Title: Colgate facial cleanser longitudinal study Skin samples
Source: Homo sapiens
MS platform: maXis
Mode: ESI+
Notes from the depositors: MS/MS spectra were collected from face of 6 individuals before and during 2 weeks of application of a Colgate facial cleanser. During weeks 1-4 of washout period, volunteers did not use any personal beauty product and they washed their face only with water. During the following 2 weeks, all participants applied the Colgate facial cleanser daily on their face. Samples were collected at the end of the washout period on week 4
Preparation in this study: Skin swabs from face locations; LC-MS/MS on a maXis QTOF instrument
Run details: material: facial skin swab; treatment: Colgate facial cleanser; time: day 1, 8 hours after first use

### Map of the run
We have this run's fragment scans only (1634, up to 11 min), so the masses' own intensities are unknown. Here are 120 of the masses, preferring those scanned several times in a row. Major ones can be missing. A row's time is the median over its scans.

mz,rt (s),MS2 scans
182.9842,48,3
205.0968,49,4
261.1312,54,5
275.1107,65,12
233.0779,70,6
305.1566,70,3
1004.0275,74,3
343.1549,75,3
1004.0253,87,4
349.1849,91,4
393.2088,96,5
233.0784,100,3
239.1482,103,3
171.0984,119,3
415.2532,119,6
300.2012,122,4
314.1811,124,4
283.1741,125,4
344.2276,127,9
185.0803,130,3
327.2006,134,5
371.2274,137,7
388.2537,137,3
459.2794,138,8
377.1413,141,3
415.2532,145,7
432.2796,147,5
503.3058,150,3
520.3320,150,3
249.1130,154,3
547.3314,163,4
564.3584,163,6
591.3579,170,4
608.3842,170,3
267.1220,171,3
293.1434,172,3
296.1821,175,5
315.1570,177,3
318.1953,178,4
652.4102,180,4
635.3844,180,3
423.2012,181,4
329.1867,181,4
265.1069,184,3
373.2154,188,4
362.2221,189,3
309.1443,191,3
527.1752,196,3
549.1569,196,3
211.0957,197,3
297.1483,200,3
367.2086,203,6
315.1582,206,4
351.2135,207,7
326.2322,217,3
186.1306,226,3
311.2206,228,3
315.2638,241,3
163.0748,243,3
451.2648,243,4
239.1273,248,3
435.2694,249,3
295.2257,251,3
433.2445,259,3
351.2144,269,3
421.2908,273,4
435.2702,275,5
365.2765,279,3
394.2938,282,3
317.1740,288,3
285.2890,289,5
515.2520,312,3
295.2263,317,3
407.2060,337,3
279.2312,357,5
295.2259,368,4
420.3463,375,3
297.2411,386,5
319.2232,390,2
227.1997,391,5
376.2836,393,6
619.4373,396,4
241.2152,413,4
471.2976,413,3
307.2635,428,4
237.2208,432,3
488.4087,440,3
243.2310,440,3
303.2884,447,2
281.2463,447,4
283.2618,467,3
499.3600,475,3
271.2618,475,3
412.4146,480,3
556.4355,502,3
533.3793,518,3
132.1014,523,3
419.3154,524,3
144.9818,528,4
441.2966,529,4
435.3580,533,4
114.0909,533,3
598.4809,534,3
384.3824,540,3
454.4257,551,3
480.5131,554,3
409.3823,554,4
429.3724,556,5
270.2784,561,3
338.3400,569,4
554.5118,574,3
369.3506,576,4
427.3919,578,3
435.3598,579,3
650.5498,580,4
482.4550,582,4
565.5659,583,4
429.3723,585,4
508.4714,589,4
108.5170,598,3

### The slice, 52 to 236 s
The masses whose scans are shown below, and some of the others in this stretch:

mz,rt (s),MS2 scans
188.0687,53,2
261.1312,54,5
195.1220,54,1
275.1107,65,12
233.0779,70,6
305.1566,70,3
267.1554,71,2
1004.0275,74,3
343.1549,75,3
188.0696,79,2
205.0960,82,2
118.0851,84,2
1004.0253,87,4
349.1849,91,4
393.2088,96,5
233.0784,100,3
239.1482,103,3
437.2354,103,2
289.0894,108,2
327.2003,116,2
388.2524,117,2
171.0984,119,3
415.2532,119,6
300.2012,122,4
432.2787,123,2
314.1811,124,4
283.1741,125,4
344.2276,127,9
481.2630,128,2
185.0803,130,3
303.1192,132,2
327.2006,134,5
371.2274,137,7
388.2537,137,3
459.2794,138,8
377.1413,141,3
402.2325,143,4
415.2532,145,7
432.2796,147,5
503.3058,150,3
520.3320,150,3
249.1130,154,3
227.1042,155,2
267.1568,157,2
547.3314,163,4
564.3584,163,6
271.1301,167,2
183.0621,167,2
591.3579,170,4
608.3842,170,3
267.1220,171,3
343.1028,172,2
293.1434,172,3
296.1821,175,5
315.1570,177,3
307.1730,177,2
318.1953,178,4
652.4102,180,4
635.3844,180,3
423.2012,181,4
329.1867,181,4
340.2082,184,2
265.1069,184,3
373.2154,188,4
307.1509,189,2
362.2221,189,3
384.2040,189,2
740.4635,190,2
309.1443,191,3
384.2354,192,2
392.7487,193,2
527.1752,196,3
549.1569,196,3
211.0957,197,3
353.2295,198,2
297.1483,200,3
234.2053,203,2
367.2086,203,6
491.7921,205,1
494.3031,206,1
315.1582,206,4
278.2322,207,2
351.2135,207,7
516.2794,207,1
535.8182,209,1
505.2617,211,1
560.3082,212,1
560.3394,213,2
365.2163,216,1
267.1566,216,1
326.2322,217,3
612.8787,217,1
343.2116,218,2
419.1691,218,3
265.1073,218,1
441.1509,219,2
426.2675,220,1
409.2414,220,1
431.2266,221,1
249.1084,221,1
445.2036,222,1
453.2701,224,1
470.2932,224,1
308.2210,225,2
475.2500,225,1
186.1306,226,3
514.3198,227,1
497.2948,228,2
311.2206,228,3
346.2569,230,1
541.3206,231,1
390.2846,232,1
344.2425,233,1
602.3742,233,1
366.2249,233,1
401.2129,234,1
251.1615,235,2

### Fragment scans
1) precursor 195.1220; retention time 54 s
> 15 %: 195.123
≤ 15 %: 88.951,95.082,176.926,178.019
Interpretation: Best ion formula, uncertain: C8H19O5+. This scan alone may not settle the call.

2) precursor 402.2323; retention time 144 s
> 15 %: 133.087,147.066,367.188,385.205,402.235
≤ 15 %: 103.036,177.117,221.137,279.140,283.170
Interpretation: Losses from the precursor: NH3 to 385.205. No confident formula. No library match.

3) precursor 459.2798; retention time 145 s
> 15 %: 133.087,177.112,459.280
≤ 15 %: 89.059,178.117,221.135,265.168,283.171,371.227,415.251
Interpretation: Ion formula C20H43O11+; adduct and structure open. Estimated probability 1.00. Class: Organooxygen compounds. Possibly formed in the source.
Peaks:
- 89.059 = C4H9O2+
- 133.087 = C6H13O3+
- 177.112 = C8H17O4+
- 371.227 = C16H35O9+ (loss of C4H8O2)
- 415.251 = C18H39O10+ (loss of C2H4O)
- 459.280 = precursor

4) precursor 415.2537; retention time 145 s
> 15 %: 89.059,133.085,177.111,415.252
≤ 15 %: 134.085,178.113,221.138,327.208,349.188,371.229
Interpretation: Tentative: Nonaethylene glycol (C18H38O10, [M+H]+), O(CCO)CCOCCOCCOCCOCCOCCOCCOCCO, or a close isomer. Class: Organic oxygen compounds / Organooxygen compounds.
Peaks:
- 89.059 = C4H9O2+
- 133.085 = C6H13O3+
- 177.111 = C8H17O4+
- 221.138 = C10H21O5+ (loss of C8H18O5)
- 371.229 = C16H35O9+ (loss of C2H4O)
- 415.252 = precursor

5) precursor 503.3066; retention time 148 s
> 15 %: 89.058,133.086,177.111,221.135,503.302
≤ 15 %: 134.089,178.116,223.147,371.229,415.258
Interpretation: Likely undecaethylene glycol, OCCOCCOCCOCCOCCOCCOCCOCCOCCOCCOCCO (C22H46O12, [M+H]+).

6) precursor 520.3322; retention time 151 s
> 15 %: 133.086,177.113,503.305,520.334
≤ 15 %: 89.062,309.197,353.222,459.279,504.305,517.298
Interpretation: Elutes with scan 5, and the two masses fit one molecule, C22H46O12, as [M+H]+ there and [M+NH4]+ here. That would make the ion C22H50NO12+.
Peaks:
- 133.086 = C6H13O3+
- 177.113 = C8H17O4+
- 459.279 = C20H43O11+ (loss of C2H7NO)
- 503.305 = C22H47O12+ (loss of NH3)
- 504.305 = C21H46NO12+ (loss of CH4)
- 520.334 = precursor

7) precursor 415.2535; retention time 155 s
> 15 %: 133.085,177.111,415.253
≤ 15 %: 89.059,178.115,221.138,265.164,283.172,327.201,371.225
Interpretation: [M+H]+ of Nonaethylene glycol (C18H38O10); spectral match. C(COCCO)OCCOCCOCCOCCOCCOCCOCCO. Belongs to Organic oxygen compounds / Organooxygen compounds.
Peaks:
- 89.059 = C4H9O2+ (piece *CCOCCO)
- 133.085 = C6H13O3+ (piece *CCOCCOCCO)
- 177.111 = C8H17O4+ (piece *CCOCCOCCOCCO)
- 221.138 = C10H21O5+ (piece *CCOCCOCCOCCOCCO)
- 265.164 = C12H25O6+ (piece *CCOCCOCCOCCOCCOCCO)
- 283.172 = C12H27O7+ (piece *OCCOCCOCCOCCOCCOCCO)
- 327.201 = C14H31O8+ (piece *OCCOCCOCCOCCOCCOCCOCCO)
- 371.225 = C16H35O9+ (loss of C2H4O)
- 415.253 = precursor

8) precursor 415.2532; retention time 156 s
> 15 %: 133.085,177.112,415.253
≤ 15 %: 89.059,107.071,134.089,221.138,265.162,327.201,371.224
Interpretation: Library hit: Nonaethylene glycol; C18H38O10; [M+H]+; OCCOCCOCCOCCOCCOCCOCCOCCOCCO. Class: Organic oxygen compounds > Organooxygen compounds.
Peaks:
- 89.059 = C4H9O2+ (piece *CCOCCO)
- 107.071 = C4H11O3+ (piece *OCCOCCO)
- 133.085 = C6H13O3+ (piece *CCOCCOCCO)
- 177.112 = C8H17O4+ (piece *CCOCCOCCOCCO)
- 221.138 = C10H21O5+ (piece *CCOCCOCCOCCOCCO)
- 327.201 = C14H31O8+ (piece *OCCOCCOCCOCCOCCOCCOCCO)
- 371.224 = C16H35O9+ (loss of C2H4O)
- 415.253 = precursor

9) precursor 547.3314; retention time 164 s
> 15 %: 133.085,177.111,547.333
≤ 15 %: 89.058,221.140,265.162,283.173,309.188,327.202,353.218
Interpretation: Ion formula C24H51O13+; adduct and structure open. Estimated probability 0.99. Class: Organooxygen compounds.
Peaks:
- 133.085 = C6H13O3+
- 177.111 = C8H17O4+
- 221.140 = C10H21O5+
- 265.162 = C12H25O6+
- 283.173 = C12H27O7+
- 309.188 = C14H29O7+
- 327.202 = C14H31O8+
- 353.218 = C16H33O8+ (loss of C8H18O5)
- 547.333 = precursor

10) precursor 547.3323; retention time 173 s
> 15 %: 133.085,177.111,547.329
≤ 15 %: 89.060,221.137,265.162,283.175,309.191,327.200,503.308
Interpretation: Ion formula C24H51O13+; adduct and structure open. Estimated probability 0.99. Class: Organooxygen compounds.
Peaks:
- 89.060 = C4H9O2+
- 133.085 = C6H13O3+
- 177.111 = C8H17O4+
- 221.137 = C10H21O5+
- 283.175 = C12H27O7+
- 309.191 = C14H29O7+
- 327.200 = C14H31O8+
- 503.308 = C22H47O12+ (loss of C2H4O)
- 547.329 = precursor

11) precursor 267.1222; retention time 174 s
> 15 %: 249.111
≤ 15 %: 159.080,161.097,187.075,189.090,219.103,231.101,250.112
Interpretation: C14H19O5+; most likely C14H18O5 as [M+H]+. No structure assigned. Estimated probability 0.95.
Peaks:
- 159.080 = C11H11O+ (loss of C3H8O4)
- 187.075 = C12H11O2+
- 189.090 = C12H13O2+ (loss of C2H6O3)
- 249.111 = C14H17O4+ (loss of H2O)

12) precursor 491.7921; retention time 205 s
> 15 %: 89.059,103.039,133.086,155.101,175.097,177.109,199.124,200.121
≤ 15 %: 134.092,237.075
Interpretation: Fragments with one fitting formula: 103.039 C4H7O3+, 89.059 C4H9O2+. Commonly read as 89.059 (polyethylene glycol unit), though other structures fit. No confident formula. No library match.

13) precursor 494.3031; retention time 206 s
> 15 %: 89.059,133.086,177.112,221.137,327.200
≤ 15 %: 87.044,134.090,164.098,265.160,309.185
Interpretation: Fragments with one fitting formula: 89.059 C4H9O2+, 87.044 C4H7O2+. Commonly read as 89.059 (polyethylene glycol unit), though other structures fit. No confident formula. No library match.

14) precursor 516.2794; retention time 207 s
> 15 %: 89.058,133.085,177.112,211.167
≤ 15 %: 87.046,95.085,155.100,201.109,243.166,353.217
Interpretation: Best ion formula, uncertain: C25H42NO10+. Estimated probability 0.58.
Peaks:
- 89.058 = C4H9O2+
- 95.085 = C7H11+
- 133.085 = C6H13O3+
- 177.112 = C8H17O4+
- 353.217 = C16H33O8+ (loss of C9H9NO2)

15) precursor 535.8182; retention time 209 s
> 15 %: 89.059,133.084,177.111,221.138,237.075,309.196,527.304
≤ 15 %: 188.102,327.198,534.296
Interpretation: Fragments with one fitting formula: 89.059 C4H9O2+. Commonly read as 89.059 (polyethylene glycol unit), though other structures fit. No confident formula. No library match.

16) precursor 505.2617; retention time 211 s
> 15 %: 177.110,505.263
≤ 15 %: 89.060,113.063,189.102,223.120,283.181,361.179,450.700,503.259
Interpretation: Best ion formula, uncertain: C25H37N4O7+. The call may need more than this one scan. Estimated probability 0.62.
Peaks:
- 189.102 = C11H13N2O+
- 223.120 = C10H15N4O2+
- 283.181 = C18H23N2O+
Candidates for C25H36N4O7 [M+H]+, with the chance of each:
- CCC(C)C(N)C(=O)NC(Cc1ccccc1)C(=O)NC(CCC(=O)O)C(=O)N1CCCC1C(=O)O (in silico) (0.10)
- other (0.90)

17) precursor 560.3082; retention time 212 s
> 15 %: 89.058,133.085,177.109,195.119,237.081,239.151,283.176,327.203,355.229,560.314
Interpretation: Fragments with one fitting formula: 89.058 C4H9O2+. Commonly read as 89.058 (polyethylene glycol unit), though other structures fit. No confident formula. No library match.

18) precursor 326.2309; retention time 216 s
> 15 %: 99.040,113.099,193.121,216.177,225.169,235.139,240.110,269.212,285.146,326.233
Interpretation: Best ion formula, uncertain: C18H32NO4+. This scan alone may not settle the call. Some main peaks are unassigned, so the spectrum may be mixed.

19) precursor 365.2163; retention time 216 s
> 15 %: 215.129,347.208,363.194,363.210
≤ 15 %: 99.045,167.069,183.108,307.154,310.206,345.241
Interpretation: Fragments with one fitting formula: 99.045 C5H7O2+. Ranked ion formulas (unconfirmed): C18H29N4O4+, score 0.19. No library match.

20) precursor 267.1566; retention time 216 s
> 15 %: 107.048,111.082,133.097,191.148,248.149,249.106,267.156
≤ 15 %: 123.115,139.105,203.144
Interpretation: Best ion formula, uncertain: C15H23O4+. This scan alone may not settle the call.

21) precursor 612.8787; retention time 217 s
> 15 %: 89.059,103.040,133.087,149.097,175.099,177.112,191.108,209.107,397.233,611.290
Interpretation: Fragments with one fitting formula: 149.097 C10H13O+, 89.059 C4H9O2+. Commonly read as 89.059 (polyethylene glycol unit), though other structures fit. No confident formula. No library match.

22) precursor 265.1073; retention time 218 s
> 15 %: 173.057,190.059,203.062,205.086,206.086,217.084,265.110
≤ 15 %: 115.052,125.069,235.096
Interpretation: Ion formula C14H17O5+; adduct and structure open. This scan alone may not settle the call.

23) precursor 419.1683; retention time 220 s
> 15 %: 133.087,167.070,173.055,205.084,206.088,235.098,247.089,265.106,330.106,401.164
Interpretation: Tentatively syringaresinol, COc1cc(C2OCC3C(c4cc(OC)c(O)c(OC)c4)OCC23)cc(OC)c1O (C22H26O8, [M+H]+).

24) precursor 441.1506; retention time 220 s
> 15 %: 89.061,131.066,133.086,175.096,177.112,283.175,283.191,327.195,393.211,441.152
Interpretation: Elutes with scan 23, and together they fit one molecule, C22H26O8, as [M+H]+ there and [M+Na]+ here. That would make the ion C22H26NaO8+.

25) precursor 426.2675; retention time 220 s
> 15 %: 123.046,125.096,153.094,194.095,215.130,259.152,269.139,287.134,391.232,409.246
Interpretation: Best ion formula, uncertain: C19H40NO9+. The call may need more than this one scan. Estimated probability 0.54.
Peaks:
- 125.096 = C8H13O+
- 194.095 = C14H12N+
- 287.134 = C10H23O9+ (loss of C9H17N)
- 391.232 = C19H35O8+ (loss of H2O + NH3)
- 409.246 = C19H37O9+ (loss of NH3)

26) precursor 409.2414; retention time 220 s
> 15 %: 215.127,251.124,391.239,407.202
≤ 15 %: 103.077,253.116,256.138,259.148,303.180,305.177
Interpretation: Ion formula C19H37O9+; adduct and structure open. This scan alone may not settle the call.

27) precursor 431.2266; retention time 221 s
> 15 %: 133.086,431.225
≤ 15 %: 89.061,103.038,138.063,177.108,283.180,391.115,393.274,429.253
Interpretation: C19H36NaO9+; most likely C19H36O9 as [M+Na]+. No structure assigned. This ion alone may not settle the call. Estimated probability 0.81.
Peaks:
- 103.038 = C4H7O3+
- 133.086 = C6H13O3+
- 431.225 = precursor

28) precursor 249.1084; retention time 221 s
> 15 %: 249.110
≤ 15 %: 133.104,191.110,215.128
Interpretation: Best ion formula, uncertain: C12H18NaO4+. This scan alone may not settle the call.

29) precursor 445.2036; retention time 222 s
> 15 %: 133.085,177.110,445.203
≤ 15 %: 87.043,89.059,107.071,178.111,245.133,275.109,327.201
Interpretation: Best ion formula, uncertain: C21H33O10+. The call may need more than this one scan.

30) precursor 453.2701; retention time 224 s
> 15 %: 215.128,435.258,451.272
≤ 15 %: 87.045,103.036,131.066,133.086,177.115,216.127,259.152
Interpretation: Losses from the precursor: H2O to 435.258. Fragments with one fitting formula: 87.045 C4H7O2+. Ranked ion formulas (unconfirmed): C22H37N4O6+, score 0.30. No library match.

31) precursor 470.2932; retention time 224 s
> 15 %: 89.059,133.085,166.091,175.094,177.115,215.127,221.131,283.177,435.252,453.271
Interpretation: Fragments with one fitting formula: 89.059 C4H9O2+. Commonly read as 89.059 (polyethylene glycol unit), though other structures fit. No confident formula. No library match.

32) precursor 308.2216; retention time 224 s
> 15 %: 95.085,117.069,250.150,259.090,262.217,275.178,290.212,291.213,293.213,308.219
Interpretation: C18H30NO3+; most likely C18H29NO3 as [M+H]+. No structure assigned.

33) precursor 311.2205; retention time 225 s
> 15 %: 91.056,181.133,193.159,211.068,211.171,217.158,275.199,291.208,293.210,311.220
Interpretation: C18H31O4+; most likely C18H30O4 as [M+H]+. No structure assigned. Some main peaks are unassigned, so the spectrum may be mixed.

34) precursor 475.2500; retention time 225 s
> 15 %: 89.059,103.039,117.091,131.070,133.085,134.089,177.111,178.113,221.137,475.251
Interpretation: Fragments with one fitting formula: 103.039 C4H7O3+, 89.059 C4H9O2+. Commonly read as 89.059 (polyethylene glycol unit), though other structures fit. No confident formula. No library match.

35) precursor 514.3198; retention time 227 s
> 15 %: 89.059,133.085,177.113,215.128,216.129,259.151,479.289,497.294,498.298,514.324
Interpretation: C23H48NO11+; most likely C23H44O11 as [M+NH4]+. No structure assigned. Estimated probability 0.90.
Peaks:
- 89.059 = C4H9O2+
- 133.085 = C6H13O3+
- 177.113 = C8H17O4+
- 215.128 = C11H19O4+
- 497.294 = C23H45O11+ (loss of NH3)
- 514.324 = precursor
Candidates for C23H44O11 [M+NH4]+, with the chance of each:
- O=C(O)CCCCCCCC(=O)OCCOCCOCCOCCOCCOCCOCCO (in silico) (0.20)
- other (0.80)

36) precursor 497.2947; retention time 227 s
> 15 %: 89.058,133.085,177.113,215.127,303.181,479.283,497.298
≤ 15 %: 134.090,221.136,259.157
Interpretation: Elutes with scan 35, and the two masses fit one molecule, C23H44O11, as [M+NH4]+ there and [M+H]+ here. So this ion is probably C23H45O11+.
Peaks:
- 133.085 = C6H13O3+
- 177.113 = C8H17O4+
- 215.127 = C11H19O4+
- 221.136 = C10H21O5+
- 303.181 = C15H27O6+ (loss of C8H18O5)
- 479.283 = C23H43O10+ (loss of H2O)
- 497.298 = precursor
Candidates for C23H44O11 [M+H]+, with the chance of each:
- O=C(O)CCCCCCCC(=O)OCCOCCOCCOCCOCCOCCOCCO (in silico) (0.13)
- other (0.87)

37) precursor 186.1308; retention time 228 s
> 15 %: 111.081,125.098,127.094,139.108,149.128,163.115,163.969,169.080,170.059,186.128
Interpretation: No confident formula. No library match.

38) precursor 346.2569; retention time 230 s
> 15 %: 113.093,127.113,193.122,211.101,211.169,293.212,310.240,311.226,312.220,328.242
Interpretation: Best ion formula, uncertain: C18H36NO5+. Some main peaks are unassigned, so the spectrum may be mixed.

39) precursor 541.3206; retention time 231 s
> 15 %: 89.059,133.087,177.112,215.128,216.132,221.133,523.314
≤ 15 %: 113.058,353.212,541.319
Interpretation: Best ion formula, uncertain: C25H49O12+. Estimated probability 0.80.
Peaks:
- 89.059 = C4H9O2+
- 113.058 = C6H9O2+
- 177.112 = C8H17O4+
- 215.128 = C11H19O4+
- 221.133 = C17H17+
- 523.314 = C25H47O11+ (loss of H2O)
- 541.319 = precursor
Candidates for C25H48O12 [M+H]+, with the chance of each:
- C#CCOCCOCCOCCOCCOCCOCCOCCOCCOCCOCCOCCO (0.19)
- other (0.81)

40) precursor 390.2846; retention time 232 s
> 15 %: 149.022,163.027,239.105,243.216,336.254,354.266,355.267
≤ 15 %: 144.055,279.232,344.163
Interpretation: Best ion formula, uncertain: C20H40NO6+. Estimated probability 0.60.
Peaks:
- 149.022 = C8H5O3+
- 279.232 = C18H31O2+
- 336.254 = C20H34NO3+ (loss of 3 H2O)
- 354.266 = C20H36NO4+ (loss of 2 H2O)
Candidates for C20H39NO6 [M+H]+, with the chance of each:
- sphingofungin B, CCCCCCC(O)CCCCCCC=CC(O)C(O)C(O)C(N)C(=O)O (0.18)
- other (0.82)

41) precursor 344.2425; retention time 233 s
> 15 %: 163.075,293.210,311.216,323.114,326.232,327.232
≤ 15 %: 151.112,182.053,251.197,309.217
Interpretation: Best ion formula, uncertain: C18H34NO5+.

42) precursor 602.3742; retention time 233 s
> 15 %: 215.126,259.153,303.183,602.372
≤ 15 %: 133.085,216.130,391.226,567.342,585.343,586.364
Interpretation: Best ion formula, uncertain: C27H56NO13+. This ion alone may not settle the call. Estimated probability 0.62.
Peaks:
- 133.085 = C6H13O3+
- 215.126 = C11H19O4+
- 259.153 = C13H23O5+
- 585.343 = C27H53O13+ (loss of NH3)
- 602.372 = precursor

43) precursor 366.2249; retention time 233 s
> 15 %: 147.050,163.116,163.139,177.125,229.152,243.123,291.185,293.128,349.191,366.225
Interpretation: Best ion formula, uncertain: C20H32NO5+. This scan alone may not settle the call.

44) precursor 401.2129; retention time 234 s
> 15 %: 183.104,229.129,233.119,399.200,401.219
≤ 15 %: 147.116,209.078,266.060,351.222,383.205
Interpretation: No confident formula. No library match.

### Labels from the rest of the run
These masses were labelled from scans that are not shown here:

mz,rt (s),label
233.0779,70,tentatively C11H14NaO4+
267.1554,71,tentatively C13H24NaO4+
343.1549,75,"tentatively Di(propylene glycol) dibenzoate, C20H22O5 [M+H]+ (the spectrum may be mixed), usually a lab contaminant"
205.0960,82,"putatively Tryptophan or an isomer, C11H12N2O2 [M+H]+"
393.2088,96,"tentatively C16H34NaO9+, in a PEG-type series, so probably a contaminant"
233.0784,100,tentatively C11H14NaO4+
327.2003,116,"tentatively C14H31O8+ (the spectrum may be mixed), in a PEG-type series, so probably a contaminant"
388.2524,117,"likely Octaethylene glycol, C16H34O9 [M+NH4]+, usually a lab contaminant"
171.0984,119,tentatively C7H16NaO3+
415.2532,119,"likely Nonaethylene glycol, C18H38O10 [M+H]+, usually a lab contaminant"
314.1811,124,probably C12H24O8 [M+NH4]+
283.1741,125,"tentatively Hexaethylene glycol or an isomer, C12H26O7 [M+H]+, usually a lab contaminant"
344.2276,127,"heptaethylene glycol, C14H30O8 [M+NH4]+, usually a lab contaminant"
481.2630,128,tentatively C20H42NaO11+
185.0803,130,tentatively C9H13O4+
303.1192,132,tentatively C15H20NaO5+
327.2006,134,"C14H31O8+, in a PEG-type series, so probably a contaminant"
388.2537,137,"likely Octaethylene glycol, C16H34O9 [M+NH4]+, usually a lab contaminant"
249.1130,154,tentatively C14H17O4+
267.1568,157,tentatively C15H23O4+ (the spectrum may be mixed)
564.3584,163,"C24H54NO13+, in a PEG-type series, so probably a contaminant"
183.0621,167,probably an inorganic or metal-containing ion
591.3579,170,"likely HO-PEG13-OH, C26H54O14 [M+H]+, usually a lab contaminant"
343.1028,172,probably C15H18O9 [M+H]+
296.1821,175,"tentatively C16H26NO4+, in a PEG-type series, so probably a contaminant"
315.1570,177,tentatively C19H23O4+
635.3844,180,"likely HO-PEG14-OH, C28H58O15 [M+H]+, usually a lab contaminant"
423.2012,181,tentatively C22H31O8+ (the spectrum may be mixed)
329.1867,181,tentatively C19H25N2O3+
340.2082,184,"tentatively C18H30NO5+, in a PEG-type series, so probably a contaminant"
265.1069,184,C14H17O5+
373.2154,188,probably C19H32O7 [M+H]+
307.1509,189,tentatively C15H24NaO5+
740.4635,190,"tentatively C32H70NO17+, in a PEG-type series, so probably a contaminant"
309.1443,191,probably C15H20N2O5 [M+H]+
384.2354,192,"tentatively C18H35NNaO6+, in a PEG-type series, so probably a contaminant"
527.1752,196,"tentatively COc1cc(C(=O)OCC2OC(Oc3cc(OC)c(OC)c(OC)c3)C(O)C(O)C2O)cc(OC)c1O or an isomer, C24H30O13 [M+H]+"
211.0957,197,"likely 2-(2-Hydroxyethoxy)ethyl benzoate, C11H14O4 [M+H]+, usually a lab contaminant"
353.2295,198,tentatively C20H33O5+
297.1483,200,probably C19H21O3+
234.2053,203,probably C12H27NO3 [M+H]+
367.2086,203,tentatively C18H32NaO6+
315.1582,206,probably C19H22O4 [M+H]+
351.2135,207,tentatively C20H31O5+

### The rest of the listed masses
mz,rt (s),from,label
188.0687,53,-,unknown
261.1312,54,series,"probably a PEG-type polymer or detergent, in a series with steps of C2H4O"
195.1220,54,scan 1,tentatively C8H19O5+
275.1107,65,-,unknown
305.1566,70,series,"probably a PEG-type polymer or detergent, in a series with steps of C2H4O"
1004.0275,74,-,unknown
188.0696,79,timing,probably [M+H-NH3]+ of the molecule that gives 205.0960 (putatively Tryptophan or an isomer)
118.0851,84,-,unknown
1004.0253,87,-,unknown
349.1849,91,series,"probably a PEG-type polymer or detergent, in a series with steps of C2H4O"
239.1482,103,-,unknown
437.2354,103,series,"probably a PEG-type polymer or detergent, in a series with steps of C2H4O"
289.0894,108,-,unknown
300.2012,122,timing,"probably [M+NH4]+ of the molecule that gives 283.1741 (tentatively Hexaethylene glycol or an isomer), usually a lab contaminant"
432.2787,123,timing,"probably [M+NH4]+ of the molecule that gives 415.2532 (likely Nonaethylene glycol), usually a lab contaminant"
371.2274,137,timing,"probably [M+H]+ of the molecule that gives 388.2537 (likely Octaethylene glycol), usually a lab contaminant"
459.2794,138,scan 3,"C20H43O11+, in a PEG-type series, so probably a contaminant"
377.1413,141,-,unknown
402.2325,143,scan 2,unknown
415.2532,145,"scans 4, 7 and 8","putatively Nonaethylene glycol, C18H38O10 [M+H]+, usually a lab contaminant"
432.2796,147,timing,"probably [M+NH4]+ of the molecule that gives 415.2532 (putatively Nonaethylene glycol), usually a lab contaminant"
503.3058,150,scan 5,"likely undecaethylene glycol, C22H46O12 [M+H]+, usually a lab contaminant"
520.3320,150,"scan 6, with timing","probably [M+NH4]+ of the molecule that gives 503.3058 (likely undecaethylene glycol), usually a lab contaminant"
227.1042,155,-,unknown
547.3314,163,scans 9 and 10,"C24H51O13+, in a PEG-type series, so probably a contaminant"
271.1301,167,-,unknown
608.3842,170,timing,"probably [M+NH4]+ of the molecule that gives 591.3579 (likely HO-PEG13-OH), usually a lab contaminant"
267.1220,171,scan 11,probably C14H18O5 [M+H]+
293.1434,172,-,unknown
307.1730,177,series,"probably a PEG-type polymer or detergent, in a series with steps of C2H4O"
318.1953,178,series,"probably a PEG-type polymer or detergent, in a series with steps of C2H4O"
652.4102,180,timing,"probably [M+NH4]+ of the molecule that gives 635.3844 (likely HO-PEG14-OH), usually a lab contaminant"
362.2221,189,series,"probably a PEG-type polymer or detergent, in a series with steps of C2H4O"
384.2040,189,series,"probably a PEG-type polymer or detergent, in a series with steps of C2H4O"
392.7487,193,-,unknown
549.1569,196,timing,probably [M+Na]+ of the molecule that gives 527.1752 (C24H30O13)
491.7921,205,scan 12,unknown
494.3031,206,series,"probably a PEG-type polymer or detergent, in a series with steps of C2H4O"
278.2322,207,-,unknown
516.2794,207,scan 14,"tentatively C25H42NO10+, in a PEG-type series, so probably a contaminant"
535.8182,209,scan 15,unknown
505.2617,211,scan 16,tentatively C25H37N4O7+
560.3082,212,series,"probably a PEG-type polymer or detergent, in a series with steps of C2H4O"
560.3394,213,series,"probably a PEG-type polymer or detergent, in a series with steps of C2H4O"
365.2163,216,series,"probably a PEG-type polymer or detergent, in a series with steps of C2H4O"
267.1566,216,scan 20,tentatively C15H23O4+
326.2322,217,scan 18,tentatively C18H32NO4+ (the spectrum may be mixed)
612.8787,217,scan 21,unknown
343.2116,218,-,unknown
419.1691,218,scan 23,"tentatively syringaresinol, C22H26O8 [M+H]+"
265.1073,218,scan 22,probably C14H17O5+
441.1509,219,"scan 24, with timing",probably [M+Na]+ of the molecule that gives 419.1691 (tentatively syringaresinol)
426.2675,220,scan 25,tentatively C19H40NO9+
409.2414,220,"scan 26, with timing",probably [M+H]+ of the molecule that gives 431.2266 (C19H36O9)
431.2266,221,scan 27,probably C19H36O9 [M+Na]+
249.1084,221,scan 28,tentatively C12H18NaO4+
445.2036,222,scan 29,tentatively C21H33O10+
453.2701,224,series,"probably a PEG-type polymer or detergent, in a series with steps of C2H4O"
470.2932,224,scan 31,unknown
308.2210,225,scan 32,probably C18H29NO3 [M+H]+
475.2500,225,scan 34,unknown
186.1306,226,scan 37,unknown
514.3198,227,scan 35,probably C23H44O11 [M+NH4]+
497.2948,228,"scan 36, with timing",probably [M+H]+ of the molecule that gives 514.3198 (C23H44O11)
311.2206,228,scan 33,probably C18H30O4 [M+H]+ (the spectrum may be mixed)
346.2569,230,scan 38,tentatively C18H36NO5+ (the spectrum may be mixed)
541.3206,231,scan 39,"tentatively C25H49O12+, in a PEG-type series, so probably a contaminant"
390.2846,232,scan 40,tentatively C20H40NO6+
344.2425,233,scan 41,tentatively C18H34NO5+
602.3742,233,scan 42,tentatively C27H56NO13+
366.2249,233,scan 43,tentatively C20H32NO5+
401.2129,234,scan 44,unknown
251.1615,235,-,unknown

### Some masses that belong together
- At 82 s, 2 masses probably come from one molecule, putatively Tryptophan or an isomer (C11H12N2O2): 205.0960 [M+H]+ and 188.0696 [M+H-NH3]+.
- At 119 s, 2 masses probably come from one molecule, likely Nonaethylene glycol (C18H38O10), usually a lab contaminant: 415.2532 [M+H]+ and 432.2787 [M+NH4]+.
- At 125 s, 2 masses probably come from one molecule, tentatively Hexaethylene glycol or an isomer (C12H26O7), usually a lab contaminant: 283.1741 [M+H]+ and 300.2012 [M+NH4]+.
- At 137 s, 2 masses probably come from one molecule, likely Octaethylene glycol (C16H34O9), usually a lab contaminant: 388.2537 [M+NH4]+ and 371.2274 [M+H]+.
- At 145 s, 2 masses probably come from one molecule, putatively Nonaethylene glycol (C18H38O10), usually a lab contaminant: 415.2532 [M+H]+ and 432.2796 [M+NH4]+.
- At 150 s, 2 masses probably come from one molecule, likely undecaethylene glycol (C22H46O12), usually a lab contaminant: 503.3058 [M+H]+ and 520.3320 [M+NH4]+.
- At 170 s, 2 masses probably come from one molecule, likely HO-PEG13-OH (C26H54O14), usually a lab contaminant: 591.3579 [M+H]+ and 608.3842 [M+NH4]+.
- At 180 s, 2 masses probably come from one molecule, likely HO-PEG14-OH (C28H58O15), usually a lab contaminant: 635.3844 [M+H]+ and 652.4102 [M+NH4]+.
- At 196 s, 2 masses probably come from one molecule, tentatively COc1cc(C(=O)OCC2OC(Oc3cc(OC)c(OC)c(OC)c3)C(O)C(O)C2O)cc(OC)c1O or an isomer (C24H30O13): 527.1752 [M+H]+ and 549.1569 [M+Na]+.
- At 218 s, 2 masses probably come from one molecule, tentatively syringaresinol (C22H26O8): 419.1691 [M+H]+ and 441.1509 [M+Na]+.
- At 221 s, 2 masses probably come from one molecule, C19H36O9: 431.2266 [M+Na]+ and 409.2414 [M+H]+.
- At 227 s, 2 masses probably come from one molecule, C23H44O11: 514.3198 [M+NH4]+ and 497.2948 [M+H]+.